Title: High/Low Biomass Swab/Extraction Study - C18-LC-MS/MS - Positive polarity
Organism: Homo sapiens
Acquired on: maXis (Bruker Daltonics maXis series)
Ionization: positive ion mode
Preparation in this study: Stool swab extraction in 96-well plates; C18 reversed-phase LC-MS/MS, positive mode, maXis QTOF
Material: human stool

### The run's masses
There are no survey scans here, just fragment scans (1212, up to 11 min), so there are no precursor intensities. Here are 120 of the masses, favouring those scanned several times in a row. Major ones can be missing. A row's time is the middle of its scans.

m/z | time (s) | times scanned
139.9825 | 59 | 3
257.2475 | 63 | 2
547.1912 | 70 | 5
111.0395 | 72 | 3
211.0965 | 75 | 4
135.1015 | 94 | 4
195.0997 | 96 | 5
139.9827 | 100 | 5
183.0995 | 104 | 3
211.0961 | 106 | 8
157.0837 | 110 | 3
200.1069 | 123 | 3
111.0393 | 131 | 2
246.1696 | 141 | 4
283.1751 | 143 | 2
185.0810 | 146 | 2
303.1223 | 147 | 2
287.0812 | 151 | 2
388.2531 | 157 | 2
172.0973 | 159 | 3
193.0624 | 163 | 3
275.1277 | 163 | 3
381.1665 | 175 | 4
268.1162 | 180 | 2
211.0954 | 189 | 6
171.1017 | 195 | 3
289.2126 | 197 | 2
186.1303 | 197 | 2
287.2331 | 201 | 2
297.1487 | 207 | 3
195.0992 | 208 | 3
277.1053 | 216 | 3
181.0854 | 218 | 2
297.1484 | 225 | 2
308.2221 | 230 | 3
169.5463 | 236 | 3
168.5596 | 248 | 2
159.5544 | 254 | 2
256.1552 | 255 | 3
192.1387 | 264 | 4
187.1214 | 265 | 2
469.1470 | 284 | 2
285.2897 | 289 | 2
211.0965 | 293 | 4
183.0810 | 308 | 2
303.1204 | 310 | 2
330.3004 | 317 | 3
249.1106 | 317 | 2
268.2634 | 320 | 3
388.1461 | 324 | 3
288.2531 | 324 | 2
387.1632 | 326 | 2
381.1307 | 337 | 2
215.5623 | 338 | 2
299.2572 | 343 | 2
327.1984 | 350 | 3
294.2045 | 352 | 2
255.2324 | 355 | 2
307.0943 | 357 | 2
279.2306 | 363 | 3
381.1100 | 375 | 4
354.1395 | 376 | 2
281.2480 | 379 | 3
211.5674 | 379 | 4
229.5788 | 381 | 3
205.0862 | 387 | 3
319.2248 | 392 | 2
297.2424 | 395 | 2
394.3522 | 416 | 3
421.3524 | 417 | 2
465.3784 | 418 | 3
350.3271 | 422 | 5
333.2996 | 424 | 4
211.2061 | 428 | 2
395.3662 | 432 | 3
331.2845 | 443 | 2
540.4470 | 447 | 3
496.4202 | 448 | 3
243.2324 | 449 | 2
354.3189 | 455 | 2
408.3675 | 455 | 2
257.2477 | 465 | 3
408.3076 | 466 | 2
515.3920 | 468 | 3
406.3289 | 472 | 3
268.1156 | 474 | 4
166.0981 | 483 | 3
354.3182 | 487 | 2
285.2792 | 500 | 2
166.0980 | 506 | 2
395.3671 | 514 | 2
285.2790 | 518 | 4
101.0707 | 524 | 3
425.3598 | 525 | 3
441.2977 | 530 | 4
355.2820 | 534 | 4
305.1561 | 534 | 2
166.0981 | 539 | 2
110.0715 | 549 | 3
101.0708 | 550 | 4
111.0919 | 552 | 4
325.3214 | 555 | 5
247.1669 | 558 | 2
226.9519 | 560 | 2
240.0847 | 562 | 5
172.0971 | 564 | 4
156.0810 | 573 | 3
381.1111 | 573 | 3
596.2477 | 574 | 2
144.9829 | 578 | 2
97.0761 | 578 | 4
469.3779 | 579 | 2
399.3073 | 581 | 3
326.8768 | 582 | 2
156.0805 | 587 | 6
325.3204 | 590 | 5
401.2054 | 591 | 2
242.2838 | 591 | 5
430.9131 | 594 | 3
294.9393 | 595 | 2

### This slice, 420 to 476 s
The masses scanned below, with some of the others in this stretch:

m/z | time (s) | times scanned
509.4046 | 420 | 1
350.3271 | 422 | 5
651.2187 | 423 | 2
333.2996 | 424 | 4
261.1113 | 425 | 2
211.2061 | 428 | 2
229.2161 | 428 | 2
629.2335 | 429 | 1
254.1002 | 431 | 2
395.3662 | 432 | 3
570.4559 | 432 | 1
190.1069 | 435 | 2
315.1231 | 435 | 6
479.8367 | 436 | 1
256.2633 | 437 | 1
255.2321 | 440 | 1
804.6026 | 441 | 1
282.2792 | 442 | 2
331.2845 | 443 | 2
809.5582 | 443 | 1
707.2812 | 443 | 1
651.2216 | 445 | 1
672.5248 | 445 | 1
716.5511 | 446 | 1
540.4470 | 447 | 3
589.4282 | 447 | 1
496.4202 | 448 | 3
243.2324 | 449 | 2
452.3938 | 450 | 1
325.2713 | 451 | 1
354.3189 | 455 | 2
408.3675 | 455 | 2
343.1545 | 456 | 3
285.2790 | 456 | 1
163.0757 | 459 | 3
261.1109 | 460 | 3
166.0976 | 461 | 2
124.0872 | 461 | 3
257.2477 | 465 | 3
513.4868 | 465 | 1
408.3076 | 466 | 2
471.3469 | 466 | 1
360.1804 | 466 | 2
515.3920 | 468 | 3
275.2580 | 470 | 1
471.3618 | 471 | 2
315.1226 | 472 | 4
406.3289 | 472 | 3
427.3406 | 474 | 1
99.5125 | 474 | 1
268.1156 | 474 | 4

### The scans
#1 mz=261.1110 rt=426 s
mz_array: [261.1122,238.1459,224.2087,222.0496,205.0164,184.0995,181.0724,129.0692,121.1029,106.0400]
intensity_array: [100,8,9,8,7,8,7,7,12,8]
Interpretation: Mass differences fit C5H8O4 to 129.0692. Ion formula C13H18NaO4+; adduct and structure open. Another ion of the same compound would help confirm this.

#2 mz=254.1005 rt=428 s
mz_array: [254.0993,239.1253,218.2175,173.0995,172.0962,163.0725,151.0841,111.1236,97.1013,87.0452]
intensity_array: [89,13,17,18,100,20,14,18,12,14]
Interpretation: Best ion formula, uncertain: C10H17NNaO5+. This scan alone may not settle the call.
Ranked candidates for C10H17NO5 [M+Na]+: 2-[acetyl(2-acetyloxyethyl)amino]ethyl acetate, CC(=O)OCCN(CCOC(C)=O)C(C)=O: 0.19; other: 0.81

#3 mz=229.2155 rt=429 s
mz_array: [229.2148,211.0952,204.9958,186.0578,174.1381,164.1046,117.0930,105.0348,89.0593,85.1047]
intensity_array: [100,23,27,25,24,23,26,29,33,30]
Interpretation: Ion formula C14H29O2+; adduct and structure open. This scan alone may not settle the call.

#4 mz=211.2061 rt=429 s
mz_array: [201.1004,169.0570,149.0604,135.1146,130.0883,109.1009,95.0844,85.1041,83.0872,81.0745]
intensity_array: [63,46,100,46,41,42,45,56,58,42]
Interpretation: Ion formula C14H27O+; adduct and structure open. This scan alone may not settle the call. Some main peaks are unassigned, so the spectrum may be mixed.

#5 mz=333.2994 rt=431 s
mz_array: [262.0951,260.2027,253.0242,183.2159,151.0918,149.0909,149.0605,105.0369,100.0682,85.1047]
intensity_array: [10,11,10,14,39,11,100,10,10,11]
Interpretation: Best ion formula, uncertain: C19H41O4+. This scan alone may not settle the call.

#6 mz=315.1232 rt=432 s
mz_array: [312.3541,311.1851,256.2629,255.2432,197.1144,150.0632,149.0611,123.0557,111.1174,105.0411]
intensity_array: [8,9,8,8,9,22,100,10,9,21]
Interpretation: [M+H]+ of C18H18O5; a weak lead is Diethylene glycol dibenzoate, O=C(OCCOCCOC(=O)c1ccccc1)c1ccccc1 or something close to it. This scan alone may not settle the call.
Ranked candidates for C18H18O5 [M+H]+: Diethylene glycol dibenzoate, O=C(OCCOCCOC(=O)c1ccccc1)c1ccccc1: 0.31; other: 0.69

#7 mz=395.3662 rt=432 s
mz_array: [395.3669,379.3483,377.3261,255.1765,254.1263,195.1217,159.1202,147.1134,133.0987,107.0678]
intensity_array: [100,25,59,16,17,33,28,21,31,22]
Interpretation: Best ion formula, uncertain: C29H47+. This scan alone may not settle the call. Some main peaks are unassigned, so the spectrum may be mixed.

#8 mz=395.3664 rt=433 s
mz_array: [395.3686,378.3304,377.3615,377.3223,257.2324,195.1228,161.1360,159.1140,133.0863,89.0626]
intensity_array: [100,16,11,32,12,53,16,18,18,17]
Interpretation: Best ion formula, uncertain: C29H47+. This scan alone may not settle the call. Some main peaks are unassigned, so the spectrum may be mixed.

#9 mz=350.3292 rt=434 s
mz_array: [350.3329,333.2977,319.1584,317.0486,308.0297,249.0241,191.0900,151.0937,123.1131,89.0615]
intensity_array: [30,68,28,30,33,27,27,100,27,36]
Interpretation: Best ion formula, uncertain: C19H44NO4+. This scan alone may not settle the call. Some main peaks are unassigned, so the spectrum may be mixed.

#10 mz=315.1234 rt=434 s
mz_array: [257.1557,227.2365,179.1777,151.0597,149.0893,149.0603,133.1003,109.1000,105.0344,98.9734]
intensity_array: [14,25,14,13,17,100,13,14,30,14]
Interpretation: Assigned ions: 151.0597 C5H11O5+, 149.0603 C9H9O2+, 133.1003 C10H13+, 109.1000 C8H13+, 105.0344 C7H5O+. [M+H]+ of C18H18O5; a weak lead is Diethylene glycol dibenzoate, O=C(OCCOCCOC(=O)c1ccccc1)c1ccccc1 or something close to it.
Ranked candidates for C18H18O5 [M+H]+: Diethylene glycol dibenzoate, O=C(OCCOCCOC(=O)c1ccccc1)c1ccccc1: 0.43; other: 0.57

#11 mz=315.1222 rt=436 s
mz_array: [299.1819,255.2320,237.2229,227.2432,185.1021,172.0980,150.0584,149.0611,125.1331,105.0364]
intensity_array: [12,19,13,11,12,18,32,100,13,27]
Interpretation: [M+H]+ of C18H18O5; best candidate, uncertain: Diethylene glycol dibenzoate, O=C(OCCOCCOC(=O)c1ccccc1)c1ccccc1. Some main peaks are unassigned, so the spectrum may be mixed.

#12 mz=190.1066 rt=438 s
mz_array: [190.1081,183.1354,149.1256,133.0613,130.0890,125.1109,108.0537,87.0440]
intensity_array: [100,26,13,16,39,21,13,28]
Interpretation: Best ion formula, uncertain: C8H16NO4+. This scan alone may not settle the call.

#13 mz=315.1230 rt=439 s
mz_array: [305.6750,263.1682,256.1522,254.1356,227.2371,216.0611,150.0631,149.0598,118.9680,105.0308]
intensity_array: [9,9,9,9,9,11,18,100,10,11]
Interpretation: [M+H]+ of C18H18O5; a weak lead is Diethylene glycol dibenzoate, O=C(OCCOCCOC(=O)c1ccccc1)c1ccccc1 or something close to it.
Ranked candidates for C18H18O5 [M+H]+: Diethylene glycol dibenzoate, O=C(OCCOCCOC(=O)c1ccccc1)c1ccccc1: 0.43; other: 0.57

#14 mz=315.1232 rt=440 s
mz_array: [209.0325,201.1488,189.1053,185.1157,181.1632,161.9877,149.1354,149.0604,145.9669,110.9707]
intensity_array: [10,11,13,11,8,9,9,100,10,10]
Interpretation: [M+H]+ of C18H18O5; a weak lead is Diethylene glycol dibenzoate, O=C(OCCOCCOC(=O)c1ccccc1)c1ccccc1 or something close to it.
Ranked candidates for C18H18O5 [M+H]+: Diethylene glycol dibenzoate, O=C(OCCOCCOC(=O)c1ccccc1)c1ccccc1: 0.43; other: 0.57

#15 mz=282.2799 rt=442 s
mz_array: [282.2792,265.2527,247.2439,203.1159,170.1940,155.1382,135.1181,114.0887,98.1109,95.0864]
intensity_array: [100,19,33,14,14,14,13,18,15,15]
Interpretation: Mass differences fit NH3 to 265.2527, H2O + NH3 to 247.2439. Ion formula C18H36NO+; adduct and structure open.

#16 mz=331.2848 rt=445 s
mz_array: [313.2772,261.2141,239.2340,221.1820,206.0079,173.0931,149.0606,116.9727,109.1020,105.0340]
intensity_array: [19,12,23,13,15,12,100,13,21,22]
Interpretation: Best ion formula, uncertain: C19H39O4+.

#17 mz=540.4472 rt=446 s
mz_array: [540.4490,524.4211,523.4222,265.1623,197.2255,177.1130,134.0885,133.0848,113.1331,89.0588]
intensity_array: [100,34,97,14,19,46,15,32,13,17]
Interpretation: Mass differences fit NH3 to 523.4222. Assigned ions: 524.4211 C27H58NO8+, 523.4222 C28H59O8+. Best ion formula, uncertain: C28H62NO8+.

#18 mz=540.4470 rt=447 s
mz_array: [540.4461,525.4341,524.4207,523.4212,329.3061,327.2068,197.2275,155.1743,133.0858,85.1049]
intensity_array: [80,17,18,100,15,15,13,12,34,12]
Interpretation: Mass differences fit NH3 to 523.4212. Best ion formula, uncertain: C28H62NO8+. Another ion of the same compound would help confirm this.

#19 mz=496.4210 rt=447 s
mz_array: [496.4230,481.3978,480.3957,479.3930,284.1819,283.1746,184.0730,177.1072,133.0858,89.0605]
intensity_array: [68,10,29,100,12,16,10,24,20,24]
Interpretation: Mass differences fit NH3 to 479.3930. Fragments: 479.3930 C26H55O7+, 283.1746 C12H27O7+. Ion C26H58NO7+, likely [M+NH4]+ of C26H54O7; structure open.
Ranked candidates for C26H54O7 [M+NH4]+: 3,6,9,12,15,18-Hexaoxadotriacontan-1-ol, CCCCCCCCCCCCCCOCCOCCOCCOCCOCCOCCO: 0.45; other: 0.55

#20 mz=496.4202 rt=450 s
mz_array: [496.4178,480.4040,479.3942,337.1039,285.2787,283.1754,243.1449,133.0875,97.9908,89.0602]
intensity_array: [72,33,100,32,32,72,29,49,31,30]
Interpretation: Mass differences fit NH3 to 479.3942. Fragments: 479.3942 C26H55O7+, 283.1754 C12H27O7+. Best ion formula, uncertain: C26H58NO7+.

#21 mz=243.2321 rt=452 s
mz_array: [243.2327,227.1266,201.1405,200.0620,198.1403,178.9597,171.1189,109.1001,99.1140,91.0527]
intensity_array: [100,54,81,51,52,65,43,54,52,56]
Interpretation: Best ion formula, uncertain: C15H31O2+. This scan alone may not settle the call.

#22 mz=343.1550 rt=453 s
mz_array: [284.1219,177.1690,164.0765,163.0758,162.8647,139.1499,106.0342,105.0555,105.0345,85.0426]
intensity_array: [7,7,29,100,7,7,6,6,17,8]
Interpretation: Peaks explained: 163.0758 C10H11O2+, 105.0555 C4H9O3+, 105.0345 C7H5O+. [M+H]+ of C20H22O5; best candidate, uncertain: Di(propylene glycol) dibenzoate, CC(COCC(C)OC(=O)c1ccccc1)OC(=O)c1ccccc1.
Ranked candidates for C20H22O5 [M+H]+: Di(propylene glycol) dibenzoate, CC(COCC(C)OC(=O)c1ccccc1)OC(=O)c1ccccc1: 0.54; 2-(2-benzoyloxypropoxy)propyl benzoate, CC(COC(=O)c1ccccc1)OCC(C)OC(=O)c1ccccc1: 0.05; other: 0.41

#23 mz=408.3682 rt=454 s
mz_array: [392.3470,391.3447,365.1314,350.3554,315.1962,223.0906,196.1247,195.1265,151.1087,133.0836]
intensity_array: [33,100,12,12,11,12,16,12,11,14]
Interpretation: Ion formula C22H50NO5+; adduct and structure open. This scan alone may not settle the call.

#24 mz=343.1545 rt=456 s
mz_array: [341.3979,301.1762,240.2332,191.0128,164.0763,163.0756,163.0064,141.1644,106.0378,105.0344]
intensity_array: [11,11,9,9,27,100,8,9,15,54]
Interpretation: Assigned product ions: 163.0756 C10H11O2+, 105.0344 C7H5O+. Likely Di(propylene glycol) dibenzoate, CC(COCC(C)OC(=O)c1ccccc1)OC(=O)c1ccccc1 or a close isomer (C20H22O5, [M+H]+).
Ranked candidates for C20H22O5 [M+H]+: Di(propylene glycol) dibenzoate, CC(COCC(C)OC(=O)c1ccccc1)OC(=O)c1ccccc1: 0.43; 2-(2-benzoyloxypropoxy)propyl benzoate, CC(COC(=O)c1ccccc1)OCC(C)OC(=O)c1ccccc1: 0.18; 3-(3-benzoyloxypropoxy)propyl benzoate, O=C(OCCCOCCCOC(=O)c1ccccc1)c1ccccc1: 0.07; other: 0.32

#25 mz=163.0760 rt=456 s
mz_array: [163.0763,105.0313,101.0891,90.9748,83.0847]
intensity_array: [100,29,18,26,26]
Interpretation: Ion formula C10H11O2+; adduct and structure open. This scan alone may not settle the call.

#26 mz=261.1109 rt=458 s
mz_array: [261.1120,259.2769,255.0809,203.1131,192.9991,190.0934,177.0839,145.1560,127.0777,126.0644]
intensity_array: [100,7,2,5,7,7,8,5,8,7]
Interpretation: Best ion formula, uncertain: C13H18NaO4+. Another ion of the same compound would help confirm this.

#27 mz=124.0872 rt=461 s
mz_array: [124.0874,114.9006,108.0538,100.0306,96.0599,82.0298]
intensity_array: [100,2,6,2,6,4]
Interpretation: Best ion formula, uncertain: C6H10N3+.

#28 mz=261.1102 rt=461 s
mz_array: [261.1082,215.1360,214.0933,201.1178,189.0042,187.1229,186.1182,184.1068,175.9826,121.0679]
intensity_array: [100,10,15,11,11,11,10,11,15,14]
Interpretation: Best ion formula, uncertain: C13H18NaO4+. Another ion of the same compound would help confirm this.

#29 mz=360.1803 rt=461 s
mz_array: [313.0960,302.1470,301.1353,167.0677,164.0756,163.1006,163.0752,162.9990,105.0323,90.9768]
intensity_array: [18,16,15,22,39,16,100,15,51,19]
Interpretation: Assigned ions: 163.0752 C10H11O2+, 105.0323 C7H5O+. Best ion formula, uncertain: C20H26NO5+. Some main peaks are unassigned, so the spectrum may be mixed.

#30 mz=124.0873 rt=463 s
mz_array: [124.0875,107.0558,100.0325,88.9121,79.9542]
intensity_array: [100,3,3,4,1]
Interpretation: Best ion formula, uncertain: C6H10N3+. This scan alone may not settle the call.

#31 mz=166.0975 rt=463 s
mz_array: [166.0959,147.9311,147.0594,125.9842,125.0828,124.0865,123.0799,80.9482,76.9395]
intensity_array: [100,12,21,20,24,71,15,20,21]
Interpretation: Mass differences fit C2H2O to 124.0865. Best ion formula, uncertain: C8H12N3O+. This scan alone may not settle the call.

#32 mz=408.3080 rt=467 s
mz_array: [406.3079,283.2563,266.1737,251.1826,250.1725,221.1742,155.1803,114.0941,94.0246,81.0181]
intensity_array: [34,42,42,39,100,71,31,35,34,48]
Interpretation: Low-mass fragments fit 155.1803 C11H23+.

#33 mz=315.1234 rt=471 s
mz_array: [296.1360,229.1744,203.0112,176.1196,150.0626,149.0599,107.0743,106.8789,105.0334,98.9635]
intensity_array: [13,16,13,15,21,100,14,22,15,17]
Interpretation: Assigned product ions: 149.0599 C9H9O2+, 105.0334 C7H5O+. [M+H]+ of C18H18O5; a weak lead is Diethylene glycol dibenzoate, O=C(OCCOCCOC(=O)c1ccccc1)c1ccccc1 or something close to it. Some main peaks are unassigned, so the spectrum may be mixed.

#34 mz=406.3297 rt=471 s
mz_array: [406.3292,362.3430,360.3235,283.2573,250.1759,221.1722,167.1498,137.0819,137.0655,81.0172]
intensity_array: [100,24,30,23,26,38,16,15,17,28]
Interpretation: Mass differences fit CH2O2 to 360.3235. Ion formula C23H45NNaO3+; adduct and structure open. Another ion of the same compound would help confirm this.

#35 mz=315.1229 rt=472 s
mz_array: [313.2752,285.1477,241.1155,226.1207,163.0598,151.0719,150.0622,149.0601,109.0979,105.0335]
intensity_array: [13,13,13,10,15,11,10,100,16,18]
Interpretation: [M+H]+ of C18H18O5, probably Diethylene glycol dibenzoate, O=C(OCCOCCOC(=O)c1ccccc1)c1ccccc1.
Ranked candidates for C18H18O5 [M+H]+: Diethylene glycol dibenzoate, O=C(OCCOCCOC(=O)c1ccccc1)c1ccccc1: 0.83; other: 0.17

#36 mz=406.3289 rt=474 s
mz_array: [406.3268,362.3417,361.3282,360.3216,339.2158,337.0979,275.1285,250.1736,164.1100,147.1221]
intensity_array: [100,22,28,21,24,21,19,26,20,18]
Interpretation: Mass differences fit CH2O2 to 360.3216. Best ion formula, uncertain: C23H45NNaO3+. Another ion of the same compound would help confirm this. Some main peaks are unassigned, so the spectrum may be mixed.

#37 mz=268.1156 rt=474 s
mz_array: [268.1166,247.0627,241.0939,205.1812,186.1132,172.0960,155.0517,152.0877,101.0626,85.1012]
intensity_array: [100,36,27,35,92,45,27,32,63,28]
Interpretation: Low-mass fragments fit 85.1012 C6H13+.

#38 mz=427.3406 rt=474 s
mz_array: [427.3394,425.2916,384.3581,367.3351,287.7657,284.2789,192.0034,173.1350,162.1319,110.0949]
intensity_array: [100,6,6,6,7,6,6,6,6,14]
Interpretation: Unknown.

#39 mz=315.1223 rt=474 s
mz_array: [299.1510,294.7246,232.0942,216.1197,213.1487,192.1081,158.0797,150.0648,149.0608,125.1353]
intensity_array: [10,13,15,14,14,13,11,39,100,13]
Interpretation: Best ion formula, uncertain: C18H19O5+. This scan alone may not settle the call. Some main peaks are unassigned, so the spectrum may be mixed.

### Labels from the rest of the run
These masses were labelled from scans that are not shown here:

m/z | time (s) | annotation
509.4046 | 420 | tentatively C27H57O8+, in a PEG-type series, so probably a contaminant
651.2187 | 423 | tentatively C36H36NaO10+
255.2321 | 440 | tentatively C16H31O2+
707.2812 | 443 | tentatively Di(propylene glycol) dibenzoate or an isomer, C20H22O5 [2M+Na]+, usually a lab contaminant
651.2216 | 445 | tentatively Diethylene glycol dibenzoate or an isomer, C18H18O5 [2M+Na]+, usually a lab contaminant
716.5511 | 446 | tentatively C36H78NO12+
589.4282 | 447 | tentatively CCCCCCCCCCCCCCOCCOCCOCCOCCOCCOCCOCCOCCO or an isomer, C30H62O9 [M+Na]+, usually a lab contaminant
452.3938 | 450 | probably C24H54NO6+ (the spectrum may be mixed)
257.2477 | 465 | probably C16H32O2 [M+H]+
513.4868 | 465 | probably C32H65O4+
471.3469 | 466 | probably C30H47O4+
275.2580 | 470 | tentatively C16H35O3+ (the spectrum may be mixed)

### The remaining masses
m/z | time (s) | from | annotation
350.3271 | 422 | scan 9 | tentatively C19H44NO4+ (the spectrum may be mixed)
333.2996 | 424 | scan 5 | tentatively C19H41O4+, in a PEG-type series, so probably a contaminant
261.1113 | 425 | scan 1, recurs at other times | probably C13H18NaO4+ (perhaps background, or a peak's tail)
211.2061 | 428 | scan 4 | probably C14H27O+ (the spectrum may be mixed)
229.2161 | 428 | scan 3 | probably C14H29O2+
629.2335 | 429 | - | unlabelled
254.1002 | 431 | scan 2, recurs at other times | tentatively C10H17NNaO5+ (perhaps background, or a peak's tail)
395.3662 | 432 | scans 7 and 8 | tentatively C29H47+ (the spectrum may be mixed)
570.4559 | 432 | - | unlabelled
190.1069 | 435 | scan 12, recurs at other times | tentatively C8H16NO4+ (perhaps background, or a peak's tail)
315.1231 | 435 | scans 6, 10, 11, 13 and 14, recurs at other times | tentatively Diethylene glycol dibenzoate or an isomer, C18H18O5 [M+H]+, usually a lab contaminant (perhaps background, or a peak's tail)
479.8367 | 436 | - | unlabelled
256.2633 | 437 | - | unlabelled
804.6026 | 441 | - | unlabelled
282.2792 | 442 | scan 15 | probably C18H36NO+
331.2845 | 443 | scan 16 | tentatively C19H39O4+
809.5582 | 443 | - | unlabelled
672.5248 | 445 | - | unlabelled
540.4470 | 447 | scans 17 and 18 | tentatively C28H62NO8+
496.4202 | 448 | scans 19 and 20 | probably C26H54O7 [M+NH4]+
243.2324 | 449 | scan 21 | tentatively C15H31O2+
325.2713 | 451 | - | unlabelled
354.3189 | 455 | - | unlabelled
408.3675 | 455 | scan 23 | probably C22H50NO5+
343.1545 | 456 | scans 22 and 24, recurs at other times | likely Di(propylene glycol) dibenzoate or an isomer, C20H22O5 [M+H]+, usually a lab contaminant (perhaps background, or a peak's tail)
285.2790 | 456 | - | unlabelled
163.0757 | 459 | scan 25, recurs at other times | probably C10H11O2+ (perhaps background, or a peak's tail)
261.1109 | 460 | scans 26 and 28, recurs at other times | tentatively C13H18NaO4+ (perhaps background, or a peak's tail)
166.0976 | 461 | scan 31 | tentatively C8H12N3O+
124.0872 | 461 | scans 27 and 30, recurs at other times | tentatively C6H10N3+ (perhaps background, or a peak's tail)
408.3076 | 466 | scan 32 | unlabelled
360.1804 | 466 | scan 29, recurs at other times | tentatively C20H26NO5+ (the spectrum may be mixed) (perhaps background, or a peak's tail)
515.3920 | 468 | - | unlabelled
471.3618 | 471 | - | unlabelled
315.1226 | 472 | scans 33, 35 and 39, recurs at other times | likely Diethylene glycol dibenzoate, C18H18O5 [M+H]+, usually a lab contaminant (perhaps background, or a peak's tail)
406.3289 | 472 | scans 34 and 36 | probably C23H45NNaO3+
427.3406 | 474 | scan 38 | unlabelled
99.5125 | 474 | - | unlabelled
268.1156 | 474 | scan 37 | unlabelled